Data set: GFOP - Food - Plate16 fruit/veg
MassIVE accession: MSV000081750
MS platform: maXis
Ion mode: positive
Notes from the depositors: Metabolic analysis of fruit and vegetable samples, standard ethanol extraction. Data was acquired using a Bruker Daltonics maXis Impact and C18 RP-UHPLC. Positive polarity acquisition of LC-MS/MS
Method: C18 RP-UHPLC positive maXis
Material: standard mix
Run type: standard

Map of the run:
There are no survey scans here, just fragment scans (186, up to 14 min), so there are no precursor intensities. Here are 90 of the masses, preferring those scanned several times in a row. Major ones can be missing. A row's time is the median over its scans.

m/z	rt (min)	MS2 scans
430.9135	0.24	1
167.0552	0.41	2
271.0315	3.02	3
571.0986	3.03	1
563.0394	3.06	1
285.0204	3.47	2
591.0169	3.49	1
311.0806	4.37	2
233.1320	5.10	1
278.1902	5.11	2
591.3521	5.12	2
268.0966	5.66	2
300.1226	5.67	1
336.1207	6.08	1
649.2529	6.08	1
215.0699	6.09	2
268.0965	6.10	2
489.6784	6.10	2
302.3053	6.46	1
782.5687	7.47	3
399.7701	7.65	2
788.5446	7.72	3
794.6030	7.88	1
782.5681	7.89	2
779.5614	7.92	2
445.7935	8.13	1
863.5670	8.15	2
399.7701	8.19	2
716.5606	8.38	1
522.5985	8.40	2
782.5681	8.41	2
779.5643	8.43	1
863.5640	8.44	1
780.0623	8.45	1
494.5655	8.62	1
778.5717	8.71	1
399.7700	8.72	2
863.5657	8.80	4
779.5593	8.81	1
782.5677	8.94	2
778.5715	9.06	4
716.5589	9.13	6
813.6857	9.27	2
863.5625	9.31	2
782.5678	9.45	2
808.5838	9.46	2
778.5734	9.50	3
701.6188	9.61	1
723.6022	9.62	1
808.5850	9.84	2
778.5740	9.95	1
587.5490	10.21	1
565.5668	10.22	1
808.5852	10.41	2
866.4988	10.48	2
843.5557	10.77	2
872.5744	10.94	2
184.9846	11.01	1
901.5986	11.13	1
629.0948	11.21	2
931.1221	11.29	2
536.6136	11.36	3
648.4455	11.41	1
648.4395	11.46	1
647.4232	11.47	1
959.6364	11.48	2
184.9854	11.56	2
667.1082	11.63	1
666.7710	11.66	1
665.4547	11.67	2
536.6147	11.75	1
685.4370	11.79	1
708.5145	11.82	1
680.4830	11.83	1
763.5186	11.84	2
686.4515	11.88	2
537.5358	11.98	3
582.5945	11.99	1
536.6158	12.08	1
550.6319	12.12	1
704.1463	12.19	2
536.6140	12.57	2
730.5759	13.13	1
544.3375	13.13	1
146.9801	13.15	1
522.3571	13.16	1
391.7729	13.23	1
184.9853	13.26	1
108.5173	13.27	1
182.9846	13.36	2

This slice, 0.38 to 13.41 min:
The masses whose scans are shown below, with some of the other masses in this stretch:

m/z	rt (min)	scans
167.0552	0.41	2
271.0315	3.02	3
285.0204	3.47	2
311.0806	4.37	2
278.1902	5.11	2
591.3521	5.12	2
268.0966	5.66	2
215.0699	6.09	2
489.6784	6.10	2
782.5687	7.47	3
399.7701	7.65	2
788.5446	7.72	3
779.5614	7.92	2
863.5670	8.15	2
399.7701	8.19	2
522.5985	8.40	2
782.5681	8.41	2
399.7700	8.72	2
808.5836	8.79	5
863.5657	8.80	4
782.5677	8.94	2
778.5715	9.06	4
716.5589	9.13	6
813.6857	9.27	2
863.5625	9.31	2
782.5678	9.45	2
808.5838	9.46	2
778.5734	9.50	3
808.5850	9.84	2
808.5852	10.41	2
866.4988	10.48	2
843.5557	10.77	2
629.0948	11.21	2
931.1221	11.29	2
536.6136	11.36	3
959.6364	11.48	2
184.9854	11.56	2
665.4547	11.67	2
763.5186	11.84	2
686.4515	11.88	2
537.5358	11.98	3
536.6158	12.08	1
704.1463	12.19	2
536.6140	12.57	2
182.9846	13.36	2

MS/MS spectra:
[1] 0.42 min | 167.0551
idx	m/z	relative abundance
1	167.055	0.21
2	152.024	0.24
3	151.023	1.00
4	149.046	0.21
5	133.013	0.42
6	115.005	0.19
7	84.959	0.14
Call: Best ion formula, uncertain: C5H11O6+. The call may need more than this one scan. Confidence 0.66.
Annotated peaks:
167.055 C5H11O6+ (precursor)
151.023 C4H7O6+ (loss of CH4)
133.013 C4H5O5+
Possible structures for C5H10O6 [M+H]+ (probability):
Xylonic acid, O=C(O)C(O)C(O)C(O)CO, p=22%
Xylan,Birch, OC1OC(O)C(O)C(O)C1O, p=3%
not listed, p=75%

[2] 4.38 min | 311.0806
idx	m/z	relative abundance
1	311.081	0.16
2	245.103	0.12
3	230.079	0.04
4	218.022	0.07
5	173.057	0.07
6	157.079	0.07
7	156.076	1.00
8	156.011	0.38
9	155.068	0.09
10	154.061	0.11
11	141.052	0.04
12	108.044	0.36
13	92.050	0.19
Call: [M+H]+ of C12H14N4O4S, probably Sulfadimethoxine, COc1cc(NS(=O)(=O)c2ccc(N)cc2)nc(OC)n1. Confidence 0.79.
Annotated peaks:
311.081 C12H15N4O4S+ (precursor)
245.103 C12H13N4O2+ (loss of H2O2S)
218.022 C6H8N3O4S+ (loss of C6H7N)
156.076 C6H10N3O2+
156.011 C6H6NO2S+
154.061 C6H8N3O2+
108.044 C6H6NO+
92.050 C6H6N+
Possible structures for C12H14N4O4S [M+H]+ (probability):
Sulfadimethoxine, COc1cc(NS(=O)(=O)c2ccc(N)cc2)nc(OC)n1, p=79%
sulphamoprine, COc1cc(OC)nc(NS(=O)(=O)c2ccc(N)cc2)n1, p=9%
Sulfadoxine, COc1ncnc(NS(=O)(=O)c2ccc(N)cc2)c1OC, p=5%
not listed, p=7%

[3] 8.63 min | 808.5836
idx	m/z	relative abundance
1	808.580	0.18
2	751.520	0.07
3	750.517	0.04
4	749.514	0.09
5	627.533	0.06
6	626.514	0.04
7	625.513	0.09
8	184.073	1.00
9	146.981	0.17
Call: Best ion formula, uncertain: C44H84NNaO8P+. This scan alone may not settle the call. Confidence 0.62.
Annotated peaks:
808.580 C44H84NNaO8P+ (precursor)
146.981 C2H5NaO4P+

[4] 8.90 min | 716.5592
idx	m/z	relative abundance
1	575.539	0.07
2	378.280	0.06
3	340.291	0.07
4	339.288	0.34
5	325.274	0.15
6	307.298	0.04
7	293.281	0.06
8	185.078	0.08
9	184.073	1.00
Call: Best ion formula, uncertain: C40H79NO7P+. Confidence 0.88. Likely class: Glycerophospholipids.
Annotated peaks:
575.539 C38H71O3+
378.280 C26H36NO+
339.288 C21H39O3+
325.274 C20H37O3+
307.298 C21H39O+

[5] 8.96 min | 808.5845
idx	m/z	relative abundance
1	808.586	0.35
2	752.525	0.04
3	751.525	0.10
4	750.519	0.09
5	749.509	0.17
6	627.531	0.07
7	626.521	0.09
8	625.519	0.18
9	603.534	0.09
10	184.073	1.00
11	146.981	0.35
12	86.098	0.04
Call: Best ion formula, uncertain: C44H84NNaO8P+. This scan alone may not settle the call. Confidence 0.88.
Annotated peaks:
751.525 C41H77NaO8P+ (loss of C3H7N)
749.509 C41H75NaO8P+ (loss of C3H9N)
627.531 C39H72NaO4+

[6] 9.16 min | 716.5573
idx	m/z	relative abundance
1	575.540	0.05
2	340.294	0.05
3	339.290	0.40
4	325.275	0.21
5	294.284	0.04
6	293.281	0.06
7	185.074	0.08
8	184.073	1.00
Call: Best ion formula, uncertain: C40H79NO7P+. Confidence 0.88. Likely class: Glycerophospholipids.
Annotated peaks:
575.540 C38H71O3+
339.290 C21H39O3+
325.275 C20H37O3+

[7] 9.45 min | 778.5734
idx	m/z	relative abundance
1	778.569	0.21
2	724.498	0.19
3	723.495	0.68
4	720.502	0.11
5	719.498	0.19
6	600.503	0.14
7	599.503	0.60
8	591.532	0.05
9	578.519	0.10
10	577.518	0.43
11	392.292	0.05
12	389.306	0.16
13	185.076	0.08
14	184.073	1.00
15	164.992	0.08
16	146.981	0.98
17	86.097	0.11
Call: Best ion formula, uncertain: C43H82NNaO7P+. Confidence 0.71. Likely class: Glycerophospholipids. This scan alone may not settle the call.
Annotated peaks:
778.569 C43H82NNaO7P+ (precursor)
720.502 C40H74NaO7P+•
719.498 C40H73NaO7P+ (loss of C3H9N)
389.306 C25H41O3+
164.992 C2H7NaO5P+
146.981 C2H5NaO4P+
86.097 C5H12N+

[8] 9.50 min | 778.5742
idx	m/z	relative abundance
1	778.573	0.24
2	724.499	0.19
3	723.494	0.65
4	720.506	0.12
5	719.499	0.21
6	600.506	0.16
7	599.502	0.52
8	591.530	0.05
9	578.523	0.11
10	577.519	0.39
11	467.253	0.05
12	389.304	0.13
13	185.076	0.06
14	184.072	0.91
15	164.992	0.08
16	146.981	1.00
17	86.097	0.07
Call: Best ion formula, uncertain: C43H82NNaO7P+. Confidence 0.73. Likely class: Glycerophospholipids. This scan alone may not settle the call.
Annotated peaks:
778.573 C43H82NNaO7P+ (precursor)
720.506 C40H74NaO7P+•
719.499 C40H73NaO7P+ (loss of C3H9N)
591.530 C36H72NaO4+
467.253 C23H41NaO6P+
164.992 C2H7NaO5P+
146.981 C2H5NaO4P+
86.097 C5H12N+

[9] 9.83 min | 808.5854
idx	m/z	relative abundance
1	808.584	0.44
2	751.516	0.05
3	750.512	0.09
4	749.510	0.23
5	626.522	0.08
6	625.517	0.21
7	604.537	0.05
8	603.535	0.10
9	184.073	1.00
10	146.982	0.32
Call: Best ion formula, uncertain: C44H84NNaO8P+. This scan alone may not settle the call. Confidence 0.73.
Annotated peaks:
808.584 C44H84NNaO8P+ (precursor)
749.510 C41H75NaO8P+ (loss of C3H9N)
146.982 C2H5NaO4P+

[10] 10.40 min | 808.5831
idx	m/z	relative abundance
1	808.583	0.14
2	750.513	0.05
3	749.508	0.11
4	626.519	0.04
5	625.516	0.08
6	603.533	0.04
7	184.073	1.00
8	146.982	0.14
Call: Best ion formula, uncertain: C44H84NNaO8P+. Another ion of the same compound would help confirm this. Confidence 0.87.
Annotated peaks:
808.583 C44H84NNaO8P+ (precursor)
749.508 C41H75NaO8P+ (loss of C3H9N)
146.982 C2H5NaO4P+

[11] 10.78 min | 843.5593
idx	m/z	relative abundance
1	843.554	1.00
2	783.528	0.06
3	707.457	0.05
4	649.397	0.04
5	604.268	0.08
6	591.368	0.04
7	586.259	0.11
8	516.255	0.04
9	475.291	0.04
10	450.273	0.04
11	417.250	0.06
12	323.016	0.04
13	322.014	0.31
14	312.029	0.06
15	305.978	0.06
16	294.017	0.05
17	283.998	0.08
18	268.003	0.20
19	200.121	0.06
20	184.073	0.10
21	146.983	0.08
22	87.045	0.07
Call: Small ions: 87.045 C4H7O2+.

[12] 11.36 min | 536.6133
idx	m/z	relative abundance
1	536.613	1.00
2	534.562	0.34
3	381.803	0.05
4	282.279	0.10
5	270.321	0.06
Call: Best ion formula, uncertain: C37H78N+.

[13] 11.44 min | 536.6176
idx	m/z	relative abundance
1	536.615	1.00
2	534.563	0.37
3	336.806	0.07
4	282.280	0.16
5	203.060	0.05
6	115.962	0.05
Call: Reads as inorganic or metal-containing ion. Confidence 0.80.

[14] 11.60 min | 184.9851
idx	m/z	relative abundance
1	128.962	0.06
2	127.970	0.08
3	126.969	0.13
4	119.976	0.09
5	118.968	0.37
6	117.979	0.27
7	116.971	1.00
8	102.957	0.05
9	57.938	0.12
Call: Reads as inorganic or metal-containing ion. Confidence 0.80.

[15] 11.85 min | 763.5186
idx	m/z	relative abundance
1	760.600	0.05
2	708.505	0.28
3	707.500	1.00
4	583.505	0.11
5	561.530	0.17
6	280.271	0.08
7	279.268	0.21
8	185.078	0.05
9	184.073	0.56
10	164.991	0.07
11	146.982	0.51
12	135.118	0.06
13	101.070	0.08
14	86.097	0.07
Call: Small ions: 101.070 C4H9N2O+, 86.097 C5H12N+.

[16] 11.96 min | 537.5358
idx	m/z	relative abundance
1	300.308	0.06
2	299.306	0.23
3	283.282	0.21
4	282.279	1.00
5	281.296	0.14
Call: [M+H]+ of C34H68N2O2; a weak lead is N-[2-(hexadecanoylamino)ethyl]hexadecanamide, CCCCCCCCCCCCCCCC(=O)NCCNC(=O)CCCCCCCCCCCCCCC or something close to it. Confidence 0.68.
Annotated peaks:
299.306 C18H39N2O+
282.279 C18H36NO+
281.296 C18H37N2+

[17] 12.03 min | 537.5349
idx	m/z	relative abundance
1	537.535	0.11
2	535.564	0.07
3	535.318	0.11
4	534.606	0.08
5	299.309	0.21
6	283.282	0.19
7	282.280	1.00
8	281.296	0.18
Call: [M+H]+ of C34H68N2O2; a weak lead is N-[2-(hexadecanoylamino)ethyl]hexadecanamide, CCCCCCCCCCCCCCCC(=O)NCCNC(=O)CCCCCCCCCCCCCCC or something close to it. This scan alone may not settle the call. Confidence 0.56.
Annotated peaks:
537.535 C34H69N2O2+ (precursor)
282.280 C18H36NO+
281.296 C18H37N2+

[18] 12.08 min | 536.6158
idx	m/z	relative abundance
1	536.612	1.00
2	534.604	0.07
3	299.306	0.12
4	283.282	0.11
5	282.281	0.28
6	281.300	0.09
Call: Best ion formula, uncertain: C37H78N+.

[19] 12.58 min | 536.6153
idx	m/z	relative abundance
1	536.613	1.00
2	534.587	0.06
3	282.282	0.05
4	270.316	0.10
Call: Best ion formula, uncertain: C37H78N+. This scan alone may not settle the call.

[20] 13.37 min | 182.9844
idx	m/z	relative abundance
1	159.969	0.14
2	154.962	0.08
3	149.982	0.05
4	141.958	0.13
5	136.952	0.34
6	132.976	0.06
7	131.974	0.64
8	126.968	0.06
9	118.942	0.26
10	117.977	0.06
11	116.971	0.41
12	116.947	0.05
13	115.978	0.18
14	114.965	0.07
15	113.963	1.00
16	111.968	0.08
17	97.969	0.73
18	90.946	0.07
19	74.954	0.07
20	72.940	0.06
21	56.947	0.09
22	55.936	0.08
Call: Reads as inorganic or metal-containing ion. Confidence 0.80.

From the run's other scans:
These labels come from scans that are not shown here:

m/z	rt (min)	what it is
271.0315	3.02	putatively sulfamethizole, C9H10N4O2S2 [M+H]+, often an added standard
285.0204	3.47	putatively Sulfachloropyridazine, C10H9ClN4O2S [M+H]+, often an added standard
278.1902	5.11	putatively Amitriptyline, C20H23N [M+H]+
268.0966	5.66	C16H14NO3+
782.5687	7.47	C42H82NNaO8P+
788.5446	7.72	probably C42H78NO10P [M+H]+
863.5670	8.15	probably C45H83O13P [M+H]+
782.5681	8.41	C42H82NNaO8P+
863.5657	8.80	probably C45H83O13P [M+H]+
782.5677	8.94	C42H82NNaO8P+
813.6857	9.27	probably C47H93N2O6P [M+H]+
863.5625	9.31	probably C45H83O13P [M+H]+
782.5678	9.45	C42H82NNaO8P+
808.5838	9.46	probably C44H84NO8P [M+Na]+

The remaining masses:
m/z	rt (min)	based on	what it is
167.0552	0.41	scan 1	tentatively C5H11O6+
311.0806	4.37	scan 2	likely Sulfadimethoxine, C12H14N4O4S [M+H]+, often an added standard
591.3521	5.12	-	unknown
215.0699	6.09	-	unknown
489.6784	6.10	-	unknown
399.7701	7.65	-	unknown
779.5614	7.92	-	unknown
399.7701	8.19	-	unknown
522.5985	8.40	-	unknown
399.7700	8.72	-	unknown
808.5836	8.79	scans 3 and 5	tentatively C44H84NNaO8P+
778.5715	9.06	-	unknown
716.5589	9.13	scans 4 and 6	tentatively C40H79NO7P+
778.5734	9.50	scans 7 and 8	tentatively C43H82NNaO7P+
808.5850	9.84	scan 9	tentatively C44H84NNaO8P+
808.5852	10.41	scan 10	tentatively C44H84NNaO8P+
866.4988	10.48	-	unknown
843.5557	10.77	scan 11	unknown
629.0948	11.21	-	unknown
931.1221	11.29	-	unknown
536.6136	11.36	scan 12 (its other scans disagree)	tentatively C37H78N+
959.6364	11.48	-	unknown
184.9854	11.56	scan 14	probably an inorganic or metal-containing ion
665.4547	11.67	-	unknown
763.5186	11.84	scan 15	unknown
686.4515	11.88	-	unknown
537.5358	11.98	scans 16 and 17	tentatively N-[2-(hexadecanoylamino)ethyl]hexadecanamide or an isomer, C34H68N2O2 [M+H]+, usually a lab contaminant
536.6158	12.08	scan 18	tentatively C37H78N+
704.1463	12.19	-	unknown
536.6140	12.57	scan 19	tentatively C37H78N+
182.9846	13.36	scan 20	probably an inorganic or metal-containing ion